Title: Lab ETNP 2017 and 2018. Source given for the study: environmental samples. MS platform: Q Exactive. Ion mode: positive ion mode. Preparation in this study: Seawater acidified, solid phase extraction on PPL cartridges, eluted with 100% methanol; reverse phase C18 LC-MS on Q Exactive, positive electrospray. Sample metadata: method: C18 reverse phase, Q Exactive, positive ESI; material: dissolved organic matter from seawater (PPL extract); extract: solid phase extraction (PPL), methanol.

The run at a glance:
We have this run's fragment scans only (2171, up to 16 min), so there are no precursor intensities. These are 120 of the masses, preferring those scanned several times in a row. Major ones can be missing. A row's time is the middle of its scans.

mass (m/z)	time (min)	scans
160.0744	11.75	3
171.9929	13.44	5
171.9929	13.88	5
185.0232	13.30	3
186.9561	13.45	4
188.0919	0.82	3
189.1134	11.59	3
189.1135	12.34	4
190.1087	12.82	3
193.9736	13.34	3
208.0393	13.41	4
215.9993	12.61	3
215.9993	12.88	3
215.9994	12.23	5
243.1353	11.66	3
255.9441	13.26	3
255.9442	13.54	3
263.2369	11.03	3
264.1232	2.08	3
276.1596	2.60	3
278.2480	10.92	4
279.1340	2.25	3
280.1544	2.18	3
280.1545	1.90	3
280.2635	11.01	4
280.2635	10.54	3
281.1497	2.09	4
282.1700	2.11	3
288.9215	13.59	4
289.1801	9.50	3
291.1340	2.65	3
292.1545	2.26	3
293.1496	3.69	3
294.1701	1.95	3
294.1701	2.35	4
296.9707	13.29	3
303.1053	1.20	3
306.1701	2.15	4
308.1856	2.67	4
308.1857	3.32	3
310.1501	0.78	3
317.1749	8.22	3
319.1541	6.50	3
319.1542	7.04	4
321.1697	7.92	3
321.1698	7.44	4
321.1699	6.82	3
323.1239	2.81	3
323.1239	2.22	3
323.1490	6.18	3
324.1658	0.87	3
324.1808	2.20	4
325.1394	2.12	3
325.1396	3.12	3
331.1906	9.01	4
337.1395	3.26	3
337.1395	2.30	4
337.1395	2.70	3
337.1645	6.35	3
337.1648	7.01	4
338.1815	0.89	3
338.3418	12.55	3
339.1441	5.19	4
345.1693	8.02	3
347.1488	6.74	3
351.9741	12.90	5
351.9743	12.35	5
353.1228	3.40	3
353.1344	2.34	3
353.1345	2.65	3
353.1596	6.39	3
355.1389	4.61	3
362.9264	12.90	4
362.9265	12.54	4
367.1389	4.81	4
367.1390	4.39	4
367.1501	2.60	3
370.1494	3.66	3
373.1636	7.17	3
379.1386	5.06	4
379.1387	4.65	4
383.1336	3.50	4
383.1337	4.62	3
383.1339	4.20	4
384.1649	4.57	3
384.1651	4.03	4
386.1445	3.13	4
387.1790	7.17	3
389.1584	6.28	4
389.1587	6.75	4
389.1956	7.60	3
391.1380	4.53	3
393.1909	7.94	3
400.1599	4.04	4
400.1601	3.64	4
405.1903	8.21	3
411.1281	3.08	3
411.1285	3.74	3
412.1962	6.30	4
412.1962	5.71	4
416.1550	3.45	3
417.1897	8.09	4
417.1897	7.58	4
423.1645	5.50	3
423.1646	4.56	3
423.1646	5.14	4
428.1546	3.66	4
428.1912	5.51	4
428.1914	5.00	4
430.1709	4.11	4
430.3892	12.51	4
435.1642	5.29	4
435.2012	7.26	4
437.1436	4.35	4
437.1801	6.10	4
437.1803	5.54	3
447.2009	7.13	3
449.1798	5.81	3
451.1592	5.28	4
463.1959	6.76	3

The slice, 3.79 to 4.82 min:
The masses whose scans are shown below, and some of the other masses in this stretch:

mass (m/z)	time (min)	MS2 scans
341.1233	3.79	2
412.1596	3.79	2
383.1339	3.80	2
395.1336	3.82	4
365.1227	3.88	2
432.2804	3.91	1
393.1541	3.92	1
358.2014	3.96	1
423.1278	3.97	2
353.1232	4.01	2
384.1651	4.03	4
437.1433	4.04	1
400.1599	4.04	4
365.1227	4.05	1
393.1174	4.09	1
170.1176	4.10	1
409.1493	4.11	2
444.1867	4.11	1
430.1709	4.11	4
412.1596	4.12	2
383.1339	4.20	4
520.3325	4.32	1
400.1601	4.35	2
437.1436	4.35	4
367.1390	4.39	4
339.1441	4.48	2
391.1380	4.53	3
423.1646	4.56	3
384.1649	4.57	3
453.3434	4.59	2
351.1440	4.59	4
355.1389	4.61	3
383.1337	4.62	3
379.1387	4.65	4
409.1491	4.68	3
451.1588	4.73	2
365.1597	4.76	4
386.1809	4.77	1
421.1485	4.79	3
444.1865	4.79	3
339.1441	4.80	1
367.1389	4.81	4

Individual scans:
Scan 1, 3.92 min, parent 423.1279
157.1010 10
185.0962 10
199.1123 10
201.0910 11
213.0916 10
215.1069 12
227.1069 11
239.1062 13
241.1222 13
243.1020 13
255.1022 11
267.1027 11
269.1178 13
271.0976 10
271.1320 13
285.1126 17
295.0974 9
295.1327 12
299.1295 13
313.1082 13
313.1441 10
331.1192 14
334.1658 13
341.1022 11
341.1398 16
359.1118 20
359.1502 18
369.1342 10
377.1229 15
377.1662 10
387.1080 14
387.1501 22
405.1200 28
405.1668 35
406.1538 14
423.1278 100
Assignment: Neutral losses: 2 H2O to 387.1080, CH2O2 to 377.1229, CH2O2 + H2O to 359.1118. Composition C20H23O10+; not identified further. A better scan would help confirm this.

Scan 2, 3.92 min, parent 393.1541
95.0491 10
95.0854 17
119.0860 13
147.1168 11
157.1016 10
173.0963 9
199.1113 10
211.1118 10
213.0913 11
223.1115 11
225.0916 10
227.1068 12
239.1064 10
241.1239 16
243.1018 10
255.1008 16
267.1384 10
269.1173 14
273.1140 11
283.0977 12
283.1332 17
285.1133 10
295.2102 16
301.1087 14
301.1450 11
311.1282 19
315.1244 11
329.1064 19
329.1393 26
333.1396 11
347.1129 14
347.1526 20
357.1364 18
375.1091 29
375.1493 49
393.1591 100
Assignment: Neutral losses: C2H6O to 347.1129, CH2O2 + H2O to 329.1393, C6H12O6 to 213.0913. Low-mass fragments fit 157.1016 C12H13+, 147.1168 C11H15+, 119.0860 C9H11+, 95.0854 C7H11+, 95.0491 C6H7O+.

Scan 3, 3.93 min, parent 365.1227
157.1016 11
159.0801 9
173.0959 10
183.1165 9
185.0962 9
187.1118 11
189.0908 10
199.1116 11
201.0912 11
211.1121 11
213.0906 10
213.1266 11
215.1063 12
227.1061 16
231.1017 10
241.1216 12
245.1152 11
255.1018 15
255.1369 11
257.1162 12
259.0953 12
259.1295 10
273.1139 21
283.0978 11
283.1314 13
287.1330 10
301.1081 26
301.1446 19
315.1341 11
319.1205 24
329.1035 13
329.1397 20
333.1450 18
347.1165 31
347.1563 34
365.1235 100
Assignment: Neutral losses: C6H8O6 to 189.0908. Peaks explained: 301.1081 C17H17O5+, 255.1018 C16H15O3+, 241.1216 C16H17O2+, 227.1061 C15H15O2+, 215.1063 C14H15O2+, 211.1121 C15H15O+. Tentative composition C18H21O8+.

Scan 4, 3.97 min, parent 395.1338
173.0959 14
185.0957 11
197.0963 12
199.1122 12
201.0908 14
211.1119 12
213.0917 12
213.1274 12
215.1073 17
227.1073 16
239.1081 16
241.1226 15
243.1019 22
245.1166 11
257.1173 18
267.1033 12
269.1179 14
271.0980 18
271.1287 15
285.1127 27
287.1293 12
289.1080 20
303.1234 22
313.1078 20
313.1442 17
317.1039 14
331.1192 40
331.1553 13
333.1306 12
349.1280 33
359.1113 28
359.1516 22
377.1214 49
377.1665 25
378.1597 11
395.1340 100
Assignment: Neutral losses: CH2O2 to 349.1280. C19H23O9+; most likely C19H22O9 as [M+H]+. No structure assigned.

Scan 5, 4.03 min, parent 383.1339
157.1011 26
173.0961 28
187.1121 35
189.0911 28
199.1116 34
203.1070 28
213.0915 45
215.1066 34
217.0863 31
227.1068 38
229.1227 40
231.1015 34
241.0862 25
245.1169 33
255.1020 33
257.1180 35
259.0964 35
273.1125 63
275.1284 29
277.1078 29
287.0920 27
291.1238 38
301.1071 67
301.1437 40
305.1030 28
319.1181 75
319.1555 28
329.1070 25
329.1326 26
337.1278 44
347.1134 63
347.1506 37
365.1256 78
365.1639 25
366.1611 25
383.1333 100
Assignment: Neutral losses: 2 H2O to 347.1134, CH2O2 to 337.1278, CH2O2 + H2O to 319.1181. Fragments: 347.1134 C18H19O7+, 337.1278 C17H21O7+, 319.1181 C17H19O6+, 301.1071 C17H17O5+, 273.1125 C16H17O4+, 213.0915 C14H13O2+. C18H23O9+; most likely C18H22O9 as [M+H]+. No structure assigned.

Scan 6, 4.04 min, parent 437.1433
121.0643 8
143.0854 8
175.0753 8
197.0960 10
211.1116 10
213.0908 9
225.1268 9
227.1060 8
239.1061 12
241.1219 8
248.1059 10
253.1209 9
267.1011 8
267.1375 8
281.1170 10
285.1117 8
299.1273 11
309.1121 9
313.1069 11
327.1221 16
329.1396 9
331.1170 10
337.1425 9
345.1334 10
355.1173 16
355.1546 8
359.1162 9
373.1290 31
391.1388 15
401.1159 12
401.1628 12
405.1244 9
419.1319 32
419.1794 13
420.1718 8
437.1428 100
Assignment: Neutral losses: H2O to 419.1319, CH2O2 to 391.1388. Tentative composition C21H25O10+. A better scan would help confirm this.

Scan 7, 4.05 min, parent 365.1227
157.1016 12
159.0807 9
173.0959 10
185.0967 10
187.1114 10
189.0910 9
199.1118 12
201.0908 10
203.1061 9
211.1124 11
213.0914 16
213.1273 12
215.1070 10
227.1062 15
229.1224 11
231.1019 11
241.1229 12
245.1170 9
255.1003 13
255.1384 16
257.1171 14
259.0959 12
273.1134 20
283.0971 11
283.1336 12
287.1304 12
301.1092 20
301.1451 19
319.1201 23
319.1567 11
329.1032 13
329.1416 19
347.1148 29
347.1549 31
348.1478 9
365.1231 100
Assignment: Neutral losses: C6H8O6 to 189.0910. Assigned product ions: 273.1134 C16H17O4+, 227.1062 C15H15O2+, 213.0914 C14H13O2+. Tentative composition C18H21O8+.

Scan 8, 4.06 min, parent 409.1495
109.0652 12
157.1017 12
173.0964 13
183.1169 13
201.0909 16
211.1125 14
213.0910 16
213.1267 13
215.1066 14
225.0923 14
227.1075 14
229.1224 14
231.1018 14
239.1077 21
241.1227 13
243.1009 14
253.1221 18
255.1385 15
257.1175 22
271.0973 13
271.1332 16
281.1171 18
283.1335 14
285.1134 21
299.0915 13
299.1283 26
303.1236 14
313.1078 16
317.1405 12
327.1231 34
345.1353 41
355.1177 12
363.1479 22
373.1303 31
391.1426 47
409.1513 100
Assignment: Neutral losses: 3 H2O to 355.1177. Composition C20H25O9+; not identified further.

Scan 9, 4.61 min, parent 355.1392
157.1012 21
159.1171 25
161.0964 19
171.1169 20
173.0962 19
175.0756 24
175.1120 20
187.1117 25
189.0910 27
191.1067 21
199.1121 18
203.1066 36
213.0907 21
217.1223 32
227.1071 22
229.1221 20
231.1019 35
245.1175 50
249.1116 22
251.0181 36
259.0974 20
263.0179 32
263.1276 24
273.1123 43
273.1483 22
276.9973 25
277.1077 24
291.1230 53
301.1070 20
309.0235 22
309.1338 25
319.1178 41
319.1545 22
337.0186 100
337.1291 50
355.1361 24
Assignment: Neutral losses: H2O to 337.1291, 2 H2O to 319.1178, CH2O2 to 309.1338, CH2O2 + H2O to 291.1230. Assigned ions: 337.1291 C17H21O7+, 319.1178 C17H19O6+, 291.1230 C16H19O5+, 273.1123 C16H17O4+, 245.1175 C15H17O3+, 203.1066 C13H15O2+. C17H23O8+; most likely C17H22O8 as [M+H]+. No structure assigned.

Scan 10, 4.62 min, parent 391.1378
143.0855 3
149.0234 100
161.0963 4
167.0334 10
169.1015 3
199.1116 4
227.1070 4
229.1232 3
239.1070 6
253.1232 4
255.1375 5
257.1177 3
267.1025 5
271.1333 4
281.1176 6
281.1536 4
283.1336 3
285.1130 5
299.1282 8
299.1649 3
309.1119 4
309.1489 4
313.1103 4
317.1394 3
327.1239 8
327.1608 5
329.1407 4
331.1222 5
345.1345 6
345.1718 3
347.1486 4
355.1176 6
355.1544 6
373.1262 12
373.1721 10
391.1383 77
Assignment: Tentative composition C20H23O8+. Another ion of the same compound would help confirm this.

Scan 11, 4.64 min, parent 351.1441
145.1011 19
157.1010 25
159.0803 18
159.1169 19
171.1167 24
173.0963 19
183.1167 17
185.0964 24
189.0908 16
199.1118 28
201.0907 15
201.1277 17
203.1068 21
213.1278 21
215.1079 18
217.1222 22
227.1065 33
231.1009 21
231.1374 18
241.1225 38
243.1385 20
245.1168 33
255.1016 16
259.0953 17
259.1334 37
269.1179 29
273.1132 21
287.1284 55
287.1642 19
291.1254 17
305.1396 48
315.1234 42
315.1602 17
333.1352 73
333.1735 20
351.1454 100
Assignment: Neutral losses: 2 H2O to 315.1234, CH2O2 to 305.1396, CH2O2 + H2O to 287.1284, C6H10O5 to 189.0908. Assigned ions: 315.1234 C18H19O5+, 287.1284 C17H19O4+. C18H23O7+; most likely C18H22O7 as [M+H]+. No structure assigned.

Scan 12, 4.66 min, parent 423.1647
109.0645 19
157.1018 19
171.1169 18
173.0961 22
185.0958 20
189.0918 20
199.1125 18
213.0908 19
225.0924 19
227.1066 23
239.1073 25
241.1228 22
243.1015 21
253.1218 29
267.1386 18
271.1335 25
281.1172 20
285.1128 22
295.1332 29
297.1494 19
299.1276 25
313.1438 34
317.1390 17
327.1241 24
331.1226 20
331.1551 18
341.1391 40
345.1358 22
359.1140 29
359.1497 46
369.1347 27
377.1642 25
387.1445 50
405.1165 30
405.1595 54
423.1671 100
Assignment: Neutral losses: 2 H2O to 387.1445, CH2O2 + H2O to 359.1497, C6H12O6 to 243.1015. Fragment formulas: 387.1445 C21H23O7+, 359.1497 C20H23O6+, 341.1391 C20H21O5+. Tentative composition C21H27O9+.

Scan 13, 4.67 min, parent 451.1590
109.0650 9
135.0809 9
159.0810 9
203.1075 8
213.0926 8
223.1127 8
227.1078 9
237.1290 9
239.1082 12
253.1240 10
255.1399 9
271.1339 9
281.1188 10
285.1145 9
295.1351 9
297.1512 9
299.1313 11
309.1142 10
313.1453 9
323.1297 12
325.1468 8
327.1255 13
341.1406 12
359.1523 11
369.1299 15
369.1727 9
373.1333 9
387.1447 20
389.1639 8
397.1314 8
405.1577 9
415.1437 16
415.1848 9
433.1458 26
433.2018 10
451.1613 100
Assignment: Composition C22H27O10+; not identified further. A better scan would help confirm this.

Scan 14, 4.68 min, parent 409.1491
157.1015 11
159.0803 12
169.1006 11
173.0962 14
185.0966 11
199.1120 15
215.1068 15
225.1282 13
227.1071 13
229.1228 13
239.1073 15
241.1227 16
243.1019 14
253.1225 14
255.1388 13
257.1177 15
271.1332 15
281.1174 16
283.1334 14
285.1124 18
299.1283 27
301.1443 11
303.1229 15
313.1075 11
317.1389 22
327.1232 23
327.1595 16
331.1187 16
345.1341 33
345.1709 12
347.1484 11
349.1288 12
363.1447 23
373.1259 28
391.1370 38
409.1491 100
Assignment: Neutral losses: CH2O2 to 363.1447, C2H4O2 to 349.1288, CH2O2 + H2O to 345.1341. Fragment formulas: 363.1447 C19H23O7+, 345.1341 C19H21O6+, 327.1232 C19H19O5+, 317.1389 C18H21O5+, 299.1283 C18H19O4+, 285.1124 C17H17O4+. Composition C20H25O9+; not identified further.

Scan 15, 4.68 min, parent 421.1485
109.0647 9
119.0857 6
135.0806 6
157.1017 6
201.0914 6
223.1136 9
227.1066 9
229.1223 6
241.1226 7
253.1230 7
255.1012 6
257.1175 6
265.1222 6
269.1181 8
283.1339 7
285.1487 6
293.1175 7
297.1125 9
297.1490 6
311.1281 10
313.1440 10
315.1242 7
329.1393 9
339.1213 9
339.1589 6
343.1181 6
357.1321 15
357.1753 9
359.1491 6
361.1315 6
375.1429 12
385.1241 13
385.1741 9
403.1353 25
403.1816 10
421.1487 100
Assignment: Neutral losses: CH2O2 to 375.1429, CH2O2 + H2O to 357.1321. Fragments: 313.1440 C19H21O4+, 311.1281 C19H19O4+, 109.0647 C7H9O+. Composition C21H25O9+; not identified further.

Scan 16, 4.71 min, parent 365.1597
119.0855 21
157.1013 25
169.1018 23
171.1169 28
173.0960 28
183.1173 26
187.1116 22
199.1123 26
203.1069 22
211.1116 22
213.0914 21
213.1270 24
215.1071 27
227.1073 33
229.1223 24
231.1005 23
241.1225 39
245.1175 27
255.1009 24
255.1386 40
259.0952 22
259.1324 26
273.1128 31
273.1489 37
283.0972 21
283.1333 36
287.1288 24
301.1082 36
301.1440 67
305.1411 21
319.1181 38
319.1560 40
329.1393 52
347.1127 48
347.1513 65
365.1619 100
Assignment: Neutral losses: 2 H2O to 329.1393, C2H6O to 319.1181, CH2O2 + H2O to 301.1440, C6H10O5 to 203.1069. Assigned ions: 329.1393 C19H21O5+, 301.1440 C18H21O4+, 255.1386 C17H19O2+. C19H25O7+; most likely C19H24O7 as [M+H]+. No structure assigned.

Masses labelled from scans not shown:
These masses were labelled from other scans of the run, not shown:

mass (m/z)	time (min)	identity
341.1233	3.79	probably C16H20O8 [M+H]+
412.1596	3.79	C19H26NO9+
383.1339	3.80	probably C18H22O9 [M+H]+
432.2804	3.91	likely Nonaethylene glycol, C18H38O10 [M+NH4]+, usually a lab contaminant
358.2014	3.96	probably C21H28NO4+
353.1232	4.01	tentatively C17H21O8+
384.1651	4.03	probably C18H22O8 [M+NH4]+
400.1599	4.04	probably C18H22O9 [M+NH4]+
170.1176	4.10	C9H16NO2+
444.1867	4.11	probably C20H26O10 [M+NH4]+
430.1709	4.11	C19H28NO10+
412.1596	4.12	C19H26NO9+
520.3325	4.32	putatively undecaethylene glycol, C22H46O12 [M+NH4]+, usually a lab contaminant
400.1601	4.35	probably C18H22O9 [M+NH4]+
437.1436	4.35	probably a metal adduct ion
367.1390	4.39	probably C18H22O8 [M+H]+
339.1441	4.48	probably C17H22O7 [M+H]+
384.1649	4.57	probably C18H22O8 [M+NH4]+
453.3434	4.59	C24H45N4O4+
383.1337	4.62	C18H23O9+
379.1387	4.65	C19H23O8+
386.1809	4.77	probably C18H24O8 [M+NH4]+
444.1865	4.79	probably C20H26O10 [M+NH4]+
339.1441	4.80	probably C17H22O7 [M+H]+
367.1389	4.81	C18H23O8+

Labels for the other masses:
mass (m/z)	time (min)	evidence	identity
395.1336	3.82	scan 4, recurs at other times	probably C19H22O9 [M+H]+ (perhaps background, or a peak's tail)
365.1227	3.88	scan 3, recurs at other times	tentatively C18H21O8+ (perhaps background, or a peak's tail)
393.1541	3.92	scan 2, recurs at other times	no label (perhaps background, or a peak's tail)
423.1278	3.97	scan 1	probably C20H23O10+
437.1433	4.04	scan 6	tentatively C21H25O10+
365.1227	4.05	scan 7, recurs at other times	tentatively C18H21O8+ (perhaps background, or a peak's tail)
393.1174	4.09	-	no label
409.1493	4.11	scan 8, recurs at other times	C20H25O9+ (perhaps background, or a peak's tail)
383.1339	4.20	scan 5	probably C18H22O9 [M+H]+
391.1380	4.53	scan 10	tentatively C20H23O8+
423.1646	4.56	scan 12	tentatively C21H27O9+
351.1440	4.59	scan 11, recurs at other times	probably C18H22O7 [M+H]+ (perhaps background, or a peak's tail)
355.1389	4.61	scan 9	probably C17H22O8 [M+H]+
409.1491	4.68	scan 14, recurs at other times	C20H25O9+ (perhaps background, or a peak's tail)
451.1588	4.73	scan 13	probably C22H27O10+
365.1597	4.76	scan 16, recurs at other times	probably C19H24O7 [M+H]+ (perhaps background, or a peak's tail)
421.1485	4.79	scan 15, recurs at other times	C21H25O9+ (perhaps background, or a peak's tail)